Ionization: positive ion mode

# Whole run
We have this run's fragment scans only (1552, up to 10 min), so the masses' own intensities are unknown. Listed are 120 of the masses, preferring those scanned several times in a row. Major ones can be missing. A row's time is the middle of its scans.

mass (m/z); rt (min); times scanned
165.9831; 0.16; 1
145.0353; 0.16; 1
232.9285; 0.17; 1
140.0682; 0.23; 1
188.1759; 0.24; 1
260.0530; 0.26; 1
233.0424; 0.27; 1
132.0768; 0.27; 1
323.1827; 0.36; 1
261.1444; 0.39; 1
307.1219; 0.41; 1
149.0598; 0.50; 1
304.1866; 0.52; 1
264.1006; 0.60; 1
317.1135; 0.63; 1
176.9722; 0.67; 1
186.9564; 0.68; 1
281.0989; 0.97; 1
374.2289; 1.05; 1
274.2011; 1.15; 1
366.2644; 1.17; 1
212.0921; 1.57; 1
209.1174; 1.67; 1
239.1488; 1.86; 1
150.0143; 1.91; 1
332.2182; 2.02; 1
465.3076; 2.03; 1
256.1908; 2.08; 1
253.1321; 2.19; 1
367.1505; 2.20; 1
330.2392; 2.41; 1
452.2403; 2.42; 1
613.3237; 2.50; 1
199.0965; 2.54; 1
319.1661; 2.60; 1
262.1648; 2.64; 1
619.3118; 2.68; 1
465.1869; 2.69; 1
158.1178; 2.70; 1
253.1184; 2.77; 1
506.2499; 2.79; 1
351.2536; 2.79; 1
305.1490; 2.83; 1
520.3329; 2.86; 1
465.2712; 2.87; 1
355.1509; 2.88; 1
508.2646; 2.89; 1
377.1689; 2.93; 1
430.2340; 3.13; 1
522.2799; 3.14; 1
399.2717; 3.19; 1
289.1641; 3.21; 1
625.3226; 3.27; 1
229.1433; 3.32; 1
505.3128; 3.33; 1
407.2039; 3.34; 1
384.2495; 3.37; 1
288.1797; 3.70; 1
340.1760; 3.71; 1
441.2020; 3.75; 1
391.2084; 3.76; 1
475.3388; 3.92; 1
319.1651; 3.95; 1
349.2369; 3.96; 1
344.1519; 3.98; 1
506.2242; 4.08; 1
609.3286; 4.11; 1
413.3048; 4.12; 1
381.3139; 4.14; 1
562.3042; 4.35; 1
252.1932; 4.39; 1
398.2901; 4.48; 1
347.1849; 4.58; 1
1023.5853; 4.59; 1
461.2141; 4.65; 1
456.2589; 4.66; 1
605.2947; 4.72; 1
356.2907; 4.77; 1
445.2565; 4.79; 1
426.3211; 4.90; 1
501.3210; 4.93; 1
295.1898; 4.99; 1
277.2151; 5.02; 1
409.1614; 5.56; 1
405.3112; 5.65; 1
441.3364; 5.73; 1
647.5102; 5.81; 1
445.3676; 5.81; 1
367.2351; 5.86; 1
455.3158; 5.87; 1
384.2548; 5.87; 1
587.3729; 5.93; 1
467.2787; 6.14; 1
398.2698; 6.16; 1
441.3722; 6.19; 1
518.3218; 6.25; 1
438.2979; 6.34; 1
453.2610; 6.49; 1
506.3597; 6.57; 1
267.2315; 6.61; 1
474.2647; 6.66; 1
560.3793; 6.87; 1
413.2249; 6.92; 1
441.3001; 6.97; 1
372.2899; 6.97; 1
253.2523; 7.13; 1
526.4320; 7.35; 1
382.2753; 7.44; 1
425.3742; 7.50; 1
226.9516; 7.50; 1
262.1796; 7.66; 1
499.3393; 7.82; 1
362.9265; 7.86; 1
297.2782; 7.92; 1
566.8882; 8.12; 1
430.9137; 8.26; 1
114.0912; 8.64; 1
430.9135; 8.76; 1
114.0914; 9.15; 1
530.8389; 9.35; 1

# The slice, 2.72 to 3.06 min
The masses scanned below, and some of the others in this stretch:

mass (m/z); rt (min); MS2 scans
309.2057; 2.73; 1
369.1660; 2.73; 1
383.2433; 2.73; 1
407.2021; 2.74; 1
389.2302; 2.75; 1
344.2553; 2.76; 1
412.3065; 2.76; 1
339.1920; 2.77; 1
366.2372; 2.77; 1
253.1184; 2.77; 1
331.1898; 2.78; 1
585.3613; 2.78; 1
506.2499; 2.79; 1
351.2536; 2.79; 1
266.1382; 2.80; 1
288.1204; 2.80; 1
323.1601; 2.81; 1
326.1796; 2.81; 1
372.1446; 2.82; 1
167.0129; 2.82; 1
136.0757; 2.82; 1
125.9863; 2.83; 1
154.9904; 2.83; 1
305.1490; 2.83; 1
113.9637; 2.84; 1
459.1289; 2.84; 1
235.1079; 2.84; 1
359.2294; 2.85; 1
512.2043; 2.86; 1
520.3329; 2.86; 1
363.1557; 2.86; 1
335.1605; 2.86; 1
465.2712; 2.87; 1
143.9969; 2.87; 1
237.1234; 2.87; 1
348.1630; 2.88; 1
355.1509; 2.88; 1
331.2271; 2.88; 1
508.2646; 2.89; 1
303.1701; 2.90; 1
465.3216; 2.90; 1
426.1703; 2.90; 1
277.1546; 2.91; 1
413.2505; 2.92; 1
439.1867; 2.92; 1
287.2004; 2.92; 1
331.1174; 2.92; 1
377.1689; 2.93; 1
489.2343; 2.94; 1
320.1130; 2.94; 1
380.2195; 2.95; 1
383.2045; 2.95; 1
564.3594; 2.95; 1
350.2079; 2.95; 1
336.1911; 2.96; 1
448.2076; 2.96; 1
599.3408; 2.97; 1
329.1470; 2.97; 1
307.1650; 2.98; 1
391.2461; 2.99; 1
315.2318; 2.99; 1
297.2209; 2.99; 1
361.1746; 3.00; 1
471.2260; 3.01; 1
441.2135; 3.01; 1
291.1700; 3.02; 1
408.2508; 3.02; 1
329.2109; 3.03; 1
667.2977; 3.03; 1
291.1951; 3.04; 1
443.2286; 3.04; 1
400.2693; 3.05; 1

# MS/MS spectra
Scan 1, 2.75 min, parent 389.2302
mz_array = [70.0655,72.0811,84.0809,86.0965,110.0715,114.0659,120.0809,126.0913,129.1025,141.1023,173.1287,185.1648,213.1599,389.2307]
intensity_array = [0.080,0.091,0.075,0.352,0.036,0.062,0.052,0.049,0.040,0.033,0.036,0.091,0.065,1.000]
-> Small ions: 173.1287 C8H17N2O2+, 141.1023 C7H13N2O+, 129.1025 C6H13N2O+, 126.0913 C7H12NO+, 120.0809 C8H10N+, 114.0659 C4H8N3O+, 110.0715 C5H8N3+, 86.0965 C5H12N+, 84.0809 C5H10N+, 72.0811 C4H10N+, 70.0655 C4H8N+.

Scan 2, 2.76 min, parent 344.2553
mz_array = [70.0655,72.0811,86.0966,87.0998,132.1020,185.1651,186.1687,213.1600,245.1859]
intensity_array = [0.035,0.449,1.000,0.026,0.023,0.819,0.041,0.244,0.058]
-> Ion C17H34N3O4+, likely [M+H]+ of C17H33N3O4; structure open. Confidence 0.99. Class: Polypeptides.
Annotated peaks: 72.0811 C4H10N+; 86.0966 C5H12N+; 185.1651 C10H21N2O+; 213.1600 C11H21N2O2+; 245.1859 C12H25N2O3+ (C5H9NO lost)
Possible structures for C17H33N3O4 [M+H]+ (probability): Val-Ile-Ile, CCC(C)C(NC(=O)C(NC(=O)C(N)C(C)C)C(C)CC)C(=O)O: 6%; Val-Ile-Leu, CCC(C)C(NC(=O)C(N)C(C)C)C(=O)NC(CC(C)C)C(=O)O: 4%; Val-Leu-Ile, CCC(C)C(NC(=O)C(CC(C)C)NC(=O)C(N)C(C)C)C(=O)O: 3%; other: 87%

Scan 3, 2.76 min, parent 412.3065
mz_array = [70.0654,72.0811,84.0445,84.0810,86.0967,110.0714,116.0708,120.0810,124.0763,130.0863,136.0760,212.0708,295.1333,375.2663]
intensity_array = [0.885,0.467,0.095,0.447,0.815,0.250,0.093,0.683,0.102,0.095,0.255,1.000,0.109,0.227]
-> Small ions: 136.0760 C8H10NO+, 130.0863 C6H12NO2+, 124.0763 C7H10NO+, 120.0810 C8H10N+, 116.0708 C5H10NO2+, 110.0714 C5H8N3+, 86.0967 C5H12N+, 84.0810 C5H10N+, 84.0445 C4H6NO+, 72.0811 C4H10N+, 70.0654 C4H8N+.

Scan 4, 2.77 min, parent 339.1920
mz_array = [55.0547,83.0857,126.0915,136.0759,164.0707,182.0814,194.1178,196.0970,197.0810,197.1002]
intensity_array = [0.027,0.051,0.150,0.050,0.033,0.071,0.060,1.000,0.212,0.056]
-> Ranked ion formulas (unconfirmed): C17H27N2O5+ 0.63. If C17H27N2O5+: peaks explained: 197.0810 C10H13O4+, 196.0970 C10H14NO3+, 194.1178 C11H16NO2+, 182.0814 C9H12NO3+, 136.0759 C8H10NO+, 126.0915 C7H12NO+, 83.0857 C6H11+.

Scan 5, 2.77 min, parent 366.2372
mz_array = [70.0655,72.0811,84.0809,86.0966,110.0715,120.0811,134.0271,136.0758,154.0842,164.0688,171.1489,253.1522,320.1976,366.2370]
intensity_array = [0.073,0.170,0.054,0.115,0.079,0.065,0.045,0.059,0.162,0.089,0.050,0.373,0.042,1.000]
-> Appears at about the same time as scan 2, and together they fit one molecule, C17H33N3O4, as [M+H]+ there and [M+Na]+ here. The ion is then C17H33N3NaO4+.
Annotated peaks: 70.0655 C4H8N+; 72.0811 C4H10N+; 84.0809 C5H10N+; 86.0966 C5H12N+; 110.0715 C5H8N3+; 120.0811 C8H10N+; 136.0758 C8H10NO+; 154.0842 C6H13NNaO2+; 164.0688 C7H11NNaO2+; 171.1489 C9H19N2O+; 253.1522 C11H22N2NaO3+; 366.2370 C17H33N3NaO4+ precursor

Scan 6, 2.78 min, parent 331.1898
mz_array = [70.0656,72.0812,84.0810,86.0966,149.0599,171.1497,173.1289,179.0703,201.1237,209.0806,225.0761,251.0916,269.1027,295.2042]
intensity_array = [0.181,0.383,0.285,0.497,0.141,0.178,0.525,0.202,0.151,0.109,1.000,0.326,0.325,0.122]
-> Small ions: 173.1289 C8H17N2O2+, 171.1497 C9H19N2O+, 86.0966 C5H12N+, 84.0810 C5H10N+, 72.0812 C4H10N+, 70.0656 C4H8N+.

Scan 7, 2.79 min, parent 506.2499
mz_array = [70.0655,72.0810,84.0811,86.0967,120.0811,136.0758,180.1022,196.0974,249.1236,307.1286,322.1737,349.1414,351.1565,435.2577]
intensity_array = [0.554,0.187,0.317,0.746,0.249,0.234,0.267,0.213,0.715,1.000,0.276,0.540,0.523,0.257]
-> Small ions: 136.0758 C8H10NO+, 120.0811 C8H10N+, 86.0967 C5H12N+, 84.0811 C5H10N+, 72.0810 C4H10N+, 70.0655 C4H8N+.

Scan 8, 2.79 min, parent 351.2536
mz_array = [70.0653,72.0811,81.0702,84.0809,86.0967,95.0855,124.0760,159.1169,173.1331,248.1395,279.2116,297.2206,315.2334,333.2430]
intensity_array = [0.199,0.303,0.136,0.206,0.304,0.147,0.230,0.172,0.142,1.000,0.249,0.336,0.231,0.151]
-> Neutral losses: H2O to 333.2430, 2 H2O to 315.2334. Small ions: 173.1331 C13H17+, 159.1169 C12H15+, 124.0760 C7H10NO+, 95.0855 C7H11+, 86.0967 C5H12N+, 84.0809 C5H10N+, 81.0702 C6H9+, 72.0811 C4H10N+, 70.0653 C4H8N+.

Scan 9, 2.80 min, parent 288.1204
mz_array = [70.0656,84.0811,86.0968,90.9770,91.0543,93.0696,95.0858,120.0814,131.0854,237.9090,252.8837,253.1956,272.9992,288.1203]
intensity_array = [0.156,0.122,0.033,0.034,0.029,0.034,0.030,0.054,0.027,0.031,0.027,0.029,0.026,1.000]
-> Ion formula probably C14H19NNaO4+. Confidence 0.63.
Annotated peaks: 70.0656 C4H8N+; 84.0811 C5H10N+; 86.0968 C5H12N+; 91.0543 C7H7+; 93.0696 C7H9+; 95.0858 C7H11+; 120.0814 C8H10N+; 131.0854 C10H11+; 288.1203 C14H19NNaO4+ precursor
Possible structures for C14H19NO4 [M+Na]+ (probability): O=C(O)CCCCCN1C(=O)C2CC=CCC2C1=O: 10%; 8-(4-hydroxyanilino)-8-oxooctanoic acid, O=C(O)CCCCCCC(=O)Nc1ccc(O)cc1: 5%; other: 85%

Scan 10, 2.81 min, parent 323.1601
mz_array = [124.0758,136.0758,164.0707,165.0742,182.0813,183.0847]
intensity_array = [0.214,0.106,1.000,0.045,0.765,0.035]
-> Ion formula probably C16H23N2O5+. Confidence 0.51.
Annotated peaks: 124.0758 C7H10NO+; 136.0758 C8H10NO+; 164.0707 C9H10NO2+; 182.0813 C9H12NO3+

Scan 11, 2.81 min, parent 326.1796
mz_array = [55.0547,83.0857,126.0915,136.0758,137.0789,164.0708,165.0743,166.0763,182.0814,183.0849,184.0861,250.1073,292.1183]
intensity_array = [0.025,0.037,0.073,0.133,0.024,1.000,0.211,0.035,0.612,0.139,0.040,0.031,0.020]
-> Small ions: 136.0758 C8H10NO+, 126.0915 C7H12NO+.

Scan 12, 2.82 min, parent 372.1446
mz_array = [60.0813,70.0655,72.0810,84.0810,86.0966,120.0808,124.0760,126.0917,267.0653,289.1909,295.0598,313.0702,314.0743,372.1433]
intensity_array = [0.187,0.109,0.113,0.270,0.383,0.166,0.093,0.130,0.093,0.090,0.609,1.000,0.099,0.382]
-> Ion formula probably C20H22NO6+. Another ion of the same compound would help confirm this. Confidence 0.76.
Annotated peaks: 60.0813 C3H10N+; 70.0655 C4H8N+; 72.0810 C4H10N+; 84.0810 C5H10N+; 86.0966 C5H12N+; 120.0808 C8H10N+; 124.0760 C7H10NO+; 126.0917 C7H12NO+; 267.0653 C16H11O4+; 295.0598 C17H11O5+; 313.0702 C17H13O6+ (C3H9N lost); 372.1433 C20H22NO6+ precursor

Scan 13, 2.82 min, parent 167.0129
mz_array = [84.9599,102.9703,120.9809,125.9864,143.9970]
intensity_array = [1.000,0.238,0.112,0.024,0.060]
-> Reads as inorganic or metal-containing ion. Confidence 0.80.

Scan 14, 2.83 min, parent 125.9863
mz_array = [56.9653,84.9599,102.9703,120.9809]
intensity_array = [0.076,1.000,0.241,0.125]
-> Probably not a sample metabolite as such: calcium adduct ion, CaC3H4NO2+. Confidence 0.65.

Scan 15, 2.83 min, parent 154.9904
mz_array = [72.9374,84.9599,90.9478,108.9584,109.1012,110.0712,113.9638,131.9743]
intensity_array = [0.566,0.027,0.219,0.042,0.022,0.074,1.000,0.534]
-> Reads as inorganic or metal-containing ion. Confidence 0.80.

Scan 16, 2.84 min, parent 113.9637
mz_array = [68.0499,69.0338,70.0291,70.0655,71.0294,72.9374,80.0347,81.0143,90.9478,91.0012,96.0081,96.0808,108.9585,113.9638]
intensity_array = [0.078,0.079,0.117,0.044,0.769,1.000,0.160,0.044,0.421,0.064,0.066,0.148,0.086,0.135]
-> Probably not a sample metabolite as such: iron adduct ion, FeC2H4NO+. This scan alone may not settle the call. Confidence 0.95.

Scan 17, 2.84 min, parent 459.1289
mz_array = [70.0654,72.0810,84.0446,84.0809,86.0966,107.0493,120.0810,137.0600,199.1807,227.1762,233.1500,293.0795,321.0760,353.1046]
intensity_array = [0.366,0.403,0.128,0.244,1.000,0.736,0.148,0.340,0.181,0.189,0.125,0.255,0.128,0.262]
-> Small ions: 120.0810 C8H10N+, 107.0493 C7H7O+, 86.0966 C5H12N+, 84.0809 C5H10N+, 84.0446 C4H6NO+, 72.0810 C4H10N+, 70.0654 C4H8N+.

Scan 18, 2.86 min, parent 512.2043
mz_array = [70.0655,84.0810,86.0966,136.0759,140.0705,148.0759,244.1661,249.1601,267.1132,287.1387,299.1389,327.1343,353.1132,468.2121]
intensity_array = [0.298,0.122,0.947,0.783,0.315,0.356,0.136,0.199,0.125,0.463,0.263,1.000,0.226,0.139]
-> Ion formula probably C26H30N3O8+. This scan alone may not settle the call. Confidence 0.70.
Annotated peaks: 70.0655 C4H8N+; 84.0810 C5H10N+; 86.0966 C5H12N+; 136.0759 C8H10NO+; 140.0705 C7H10NO2+; 148.0759 C9H10NO+; 244.1661 C11H22N3O3+; 249.1601 C14H21N2O2+; 267.1132 C16H15N2O2+; 287.1387 C16H19N2O3+; 299.1389 C17H19N2O3+; 327.1343 C18H19N2O4+; 353.1132 C19H17N2O5+; 468.2121 C25H30N3O6+ (CO2 lost)

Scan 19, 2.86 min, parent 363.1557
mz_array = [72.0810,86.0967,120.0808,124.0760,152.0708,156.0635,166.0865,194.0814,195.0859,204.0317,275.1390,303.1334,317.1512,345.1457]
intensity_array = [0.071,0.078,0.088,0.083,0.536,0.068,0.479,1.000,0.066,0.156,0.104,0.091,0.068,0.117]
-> Ion formula probably C18H23N2O6+. Confidence 0.50.
Annotated peaks: 72.0810 C4H10N+; 86.0967 C5H12N+; 120.0808 C8H10N+; 124.0760 C7H10NO+; 152.0708 C8H10NO2+; 166.0865 C9H12NO2+; 194.0814 C10H12NO3+; 275.1390 C15H19N2O3+ (C3H4O3 lost); 303.1334 C16H19N2O4+ (C2H4O2 lost); 317.1512 C17H21N2O4+ (CH2O2 lost); 345.1457 C18H21N2O5+ (H2O lost)

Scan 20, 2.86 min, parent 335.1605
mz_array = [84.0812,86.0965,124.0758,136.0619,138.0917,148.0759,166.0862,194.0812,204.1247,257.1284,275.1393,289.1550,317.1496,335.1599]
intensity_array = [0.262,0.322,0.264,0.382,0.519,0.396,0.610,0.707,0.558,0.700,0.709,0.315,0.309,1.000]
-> Ion formula probably C17H23N2O5+. This scan alone may not settle the call. Confidence 0.75.
Annotated peaks: 84.0812 C5H10N+; 86.0965 C5H12N+; 124.0758 C7H10NO+; 138.0917 C8H12NO+; 148.0759 C9H10NO+; 166.0862 C9H12NO2+; 194.0812 C10H12NO3+; 257.1284 C15H17N2O2+ (C2H6O3 lost); 275.1393 C15H19N2O3+ (C2H4O2 lost); 289.1550 C16H21N2O3+ (CH2O2 lost); 317.1496 C17H21N2O4+ (H2O lost); 335.1599 C17H23N2O5+ precursor

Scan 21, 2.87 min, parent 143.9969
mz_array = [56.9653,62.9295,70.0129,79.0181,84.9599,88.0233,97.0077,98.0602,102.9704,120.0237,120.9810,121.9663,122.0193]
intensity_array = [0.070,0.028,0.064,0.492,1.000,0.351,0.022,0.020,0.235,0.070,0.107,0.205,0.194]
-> Reads as inorganic or metal-containing ion. This scan alone may not settle the call. Confidence 0.78.

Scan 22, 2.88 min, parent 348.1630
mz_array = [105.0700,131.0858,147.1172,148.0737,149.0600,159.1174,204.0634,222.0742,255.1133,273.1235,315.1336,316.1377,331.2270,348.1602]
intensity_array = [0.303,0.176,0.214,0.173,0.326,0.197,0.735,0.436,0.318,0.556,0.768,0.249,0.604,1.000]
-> Ion formula probably C13H27NNaO8+. Another ion of the same compound would help confirm this.

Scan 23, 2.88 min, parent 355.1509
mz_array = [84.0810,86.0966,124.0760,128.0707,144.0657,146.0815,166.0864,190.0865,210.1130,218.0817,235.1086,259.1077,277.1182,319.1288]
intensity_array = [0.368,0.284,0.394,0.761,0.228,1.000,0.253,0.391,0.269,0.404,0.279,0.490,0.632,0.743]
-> Small ions: 146.0815 C6H12NO3+, 144.0657 C6H10NO3+, 128.0707 C6H10NO2+, 124.0760 C7H10NO+, 86.0966 C5H12N+, 84.0810 C5H10N+. Ranked ion formulas (unconfirmed): C16H23N2O7+ 0.40.

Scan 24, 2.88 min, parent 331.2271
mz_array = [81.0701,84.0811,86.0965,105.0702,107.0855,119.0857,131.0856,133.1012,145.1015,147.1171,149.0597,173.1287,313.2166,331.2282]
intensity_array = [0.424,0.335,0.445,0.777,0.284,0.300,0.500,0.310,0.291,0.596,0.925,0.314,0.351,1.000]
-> Neutral losses: H2O to 313.2166. Small ions: 147.1171 C11H15+, 145.1015 C11H13+, 133.1012 C10H13+, 131.0856 C10H11+, 119.0857 C9H11+, 107.0855 C8H11+, 105.0702 C8H9+, 86.0965 C5H12N+, 84.0811 C5H10N+, 81.0701 C6H9+.

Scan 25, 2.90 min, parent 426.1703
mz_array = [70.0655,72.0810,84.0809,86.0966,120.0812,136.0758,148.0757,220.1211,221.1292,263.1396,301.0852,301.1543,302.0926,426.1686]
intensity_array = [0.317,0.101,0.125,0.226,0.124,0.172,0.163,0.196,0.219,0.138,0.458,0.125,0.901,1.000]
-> Small ions: 136.0758 C8H10NO+, 120.0812 C8H10N+, 86.0966 C5H12N+, 84.0809 C5H10N+, 72.0810 C4H10N+, 70.0655 C4H8N+.

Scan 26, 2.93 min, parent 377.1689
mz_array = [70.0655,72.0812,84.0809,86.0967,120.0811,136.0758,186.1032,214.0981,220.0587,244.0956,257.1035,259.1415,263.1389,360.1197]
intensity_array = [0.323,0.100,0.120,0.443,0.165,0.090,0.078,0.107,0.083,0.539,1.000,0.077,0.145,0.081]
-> Small ions: 136.0758 C8H10NO+, 120.0811 C8H10N+, 86.0967 C5H12N+, 84.0809 C5H10N+, 72.0812 C4H10N+, 70.0655 C4H8N+.

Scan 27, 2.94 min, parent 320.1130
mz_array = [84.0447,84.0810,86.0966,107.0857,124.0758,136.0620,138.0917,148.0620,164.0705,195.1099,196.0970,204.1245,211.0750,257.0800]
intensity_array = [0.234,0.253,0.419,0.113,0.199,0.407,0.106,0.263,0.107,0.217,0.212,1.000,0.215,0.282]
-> The ion is C16H18NO6+. This scan alone may not settle the call. Confidence 0.96.
Annotated peaks: 107.0857 C8H11+; 164.0705 C9H10NO2+; 196.0970 C10H14NO3+; 211.0750 C14H11O2+; 257.0800 C15H13O4+ (CH5NO2 lost)

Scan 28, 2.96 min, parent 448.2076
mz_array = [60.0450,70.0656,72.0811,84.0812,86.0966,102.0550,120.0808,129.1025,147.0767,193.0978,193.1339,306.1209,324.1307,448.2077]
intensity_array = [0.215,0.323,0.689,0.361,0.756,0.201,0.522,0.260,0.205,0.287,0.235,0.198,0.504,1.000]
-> Ranked ion formulas (unconfirmed): C22H30N3O7+ 0.63. If right, neutral C22H29N3O7, [M+H]+. If C22H30N3O7+: assigned product ions: 193.1339 C11H17N2O+, 193.0978 C10H13N2O2+, 147.0767 C5H11N2O3+, 129.1025 C6H13N2O+, 120.0808 C8H10N+, 102.0550 C4H8NO2+, 86.0966 C5H12N+, 84.0812 C5H10N+, 72.0811 C4H10N+, 70.0656 C4H8N+, 60.0450 C2H6NO+.

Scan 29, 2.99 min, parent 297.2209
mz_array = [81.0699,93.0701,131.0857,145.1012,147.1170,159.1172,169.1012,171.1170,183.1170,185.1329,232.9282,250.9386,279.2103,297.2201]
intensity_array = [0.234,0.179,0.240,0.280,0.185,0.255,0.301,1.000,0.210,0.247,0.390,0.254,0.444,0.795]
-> Neutral losses: H2O to 279.2103. Small ions: 171.1170 C13H15+, 169.1012 C13H13+, 159.1172 C12H15+, 147.1170 C11H15+, 145.1012 C11H13+, 131.0857 C10H11+, 93.0701 C7H9+, 81.0699 C6H9+.

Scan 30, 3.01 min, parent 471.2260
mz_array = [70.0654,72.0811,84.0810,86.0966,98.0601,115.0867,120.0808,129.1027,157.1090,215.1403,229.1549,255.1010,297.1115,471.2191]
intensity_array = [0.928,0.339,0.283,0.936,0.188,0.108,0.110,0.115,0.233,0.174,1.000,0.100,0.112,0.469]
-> Small ions: 129.1027 C6H13N2O+, 120.0808 C8H10N+, 115.0867 C5H11N2O+, 98.0601 C5H8NO+, 86.0966 C5H12N+, 84.0810 C5H10N+, 72.0811 C4H10N+, 70.0654 C4H8N+.

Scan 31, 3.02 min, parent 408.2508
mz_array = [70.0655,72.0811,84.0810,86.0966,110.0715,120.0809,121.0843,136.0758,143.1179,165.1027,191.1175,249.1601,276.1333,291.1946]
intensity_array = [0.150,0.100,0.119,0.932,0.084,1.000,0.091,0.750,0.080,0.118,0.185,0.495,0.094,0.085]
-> [M+H]+ of C21H33N3O5; a weak lead is Tyr-Leu-Ile, CCC(C)C(NC(=O)C(CC(C)C)NC(=O)C(N)Cc1ccc(O)cc1)C(=O)O or something close to it. Confidence 0.52.
Annotated peaks: 70.0655 C4H8N+; 72.0811 C4H10N+; 84.0810 C5H10N+; 86.0966 C5H12N+; 110.0715 C5H8N3+; 120.0809 C8H10N+; 136.0758 C8H10NO+; 143.1179 C7H15N2O+; 165.1027 C9H13N2O+; 191.1175 C11H15N2O+; 249.1601 C14H21N2O2+; 276.1333 C14H18N3O3+

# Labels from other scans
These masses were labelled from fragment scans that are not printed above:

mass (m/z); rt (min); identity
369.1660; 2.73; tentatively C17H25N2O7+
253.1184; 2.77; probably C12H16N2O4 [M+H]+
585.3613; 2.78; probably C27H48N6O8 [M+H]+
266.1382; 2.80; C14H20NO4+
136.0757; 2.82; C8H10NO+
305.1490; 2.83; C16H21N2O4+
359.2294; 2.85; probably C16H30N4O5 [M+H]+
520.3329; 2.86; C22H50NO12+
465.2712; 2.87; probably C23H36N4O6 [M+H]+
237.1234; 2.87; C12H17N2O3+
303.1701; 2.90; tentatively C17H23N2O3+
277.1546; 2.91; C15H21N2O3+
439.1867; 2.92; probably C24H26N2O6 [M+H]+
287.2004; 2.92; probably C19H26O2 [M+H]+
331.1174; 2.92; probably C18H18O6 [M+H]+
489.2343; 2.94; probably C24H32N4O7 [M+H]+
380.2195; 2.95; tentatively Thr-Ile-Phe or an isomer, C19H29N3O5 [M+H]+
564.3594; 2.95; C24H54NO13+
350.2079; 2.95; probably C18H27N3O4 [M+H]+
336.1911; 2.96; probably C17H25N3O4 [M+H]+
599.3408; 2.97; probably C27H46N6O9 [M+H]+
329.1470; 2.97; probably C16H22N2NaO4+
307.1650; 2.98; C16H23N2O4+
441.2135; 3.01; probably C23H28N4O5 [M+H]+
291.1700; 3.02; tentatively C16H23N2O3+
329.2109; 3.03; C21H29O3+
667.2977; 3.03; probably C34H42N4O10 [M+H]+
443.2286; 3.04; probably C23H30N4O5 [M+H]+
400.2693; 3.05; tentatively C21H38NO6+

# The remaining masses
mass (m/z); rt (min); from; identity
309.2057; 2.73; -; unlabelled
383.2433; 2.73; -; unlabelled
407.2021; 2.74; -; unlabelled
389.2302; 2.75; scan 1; unlabelled
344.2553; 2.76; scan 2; probably C17H33N3O4 [M+H]+
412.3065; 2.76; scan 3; unlabelled
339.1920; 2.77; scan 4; unlabelled
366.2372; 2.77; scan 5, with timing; probably [M+Na]+ of the molecule that gives 344.2553 (C17H33N3O4)
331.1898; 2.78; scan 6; unlabelled
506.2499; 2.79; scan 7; unlabelled
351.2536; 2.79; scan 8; unlabelled
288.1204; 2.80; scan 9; tentatively C14H19NNaO4+
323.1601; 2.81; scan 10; tentatively C16H23N2O5+
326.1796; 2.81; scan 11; unlabelled
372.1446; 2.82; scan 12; tentatively C20H22NO6+
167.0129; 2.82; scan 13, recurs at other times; probably an inorganic or metal-containing ion (perhaps background, or a peak's tail)
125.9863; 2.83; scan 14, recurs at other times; probably a calcium adduct ion (perhaps background, or a peak's tail)
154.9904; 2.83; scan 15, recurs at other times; probably an inorganic or metal-containing ion (perhaps background, or a peak's tail)
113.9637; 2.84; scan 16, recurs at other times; probably an iron adduct ion (perhaps background, or a peak's tail)
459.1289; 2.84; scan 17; unlabelled
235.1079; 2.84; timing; probably [M+H-H2O]+ of the molecule that gives 253.1184 (C12H16N2O4)
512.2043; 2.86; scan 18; tentatively C26H30N3O8+
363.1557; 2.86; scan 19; tentatively C18H23N2O6+
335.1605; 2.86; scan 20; tentatively C17H23N2O5+
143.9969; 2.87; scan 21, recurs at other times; probably an inorganic or metal-containing ion (perhaps background, or a peak's tail)
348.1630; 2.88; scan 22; tentatively C13H27NNaO8+
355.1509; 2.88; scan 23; unlabelled
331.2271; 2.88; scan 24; unlabelled
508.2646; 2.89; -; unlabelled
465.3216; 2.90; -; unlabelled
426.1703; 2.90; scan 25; unlabelled
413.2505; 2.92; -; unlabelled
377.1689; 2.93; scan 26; unlabelled
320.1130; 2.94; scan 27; probably C16H18NO6+
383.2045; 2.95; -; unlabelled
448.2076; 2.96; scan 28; unlabelled
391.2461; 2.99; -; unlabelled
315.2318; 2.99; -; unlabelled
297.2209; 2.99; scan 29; unlabelled
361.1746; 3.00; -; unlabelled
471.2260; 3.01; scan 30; unlabelled
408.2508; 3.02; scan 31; tentatively Tyr-Leu-Ile or an isomer, C21H33N3O5 [M+H]+
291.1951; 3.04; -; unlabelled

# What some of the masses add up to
- At 2.76 min, 2 masses probably come from one molecule, C17H33N3O4: 344.2553 [M+H]+ and 366.2372 [M+Na]+.
- At 2.77 min, 2 masses probably come from one molecule, C12H16N2O4: 253.1184 [M+H]+ and 235.1079 [M+H-H2O]+.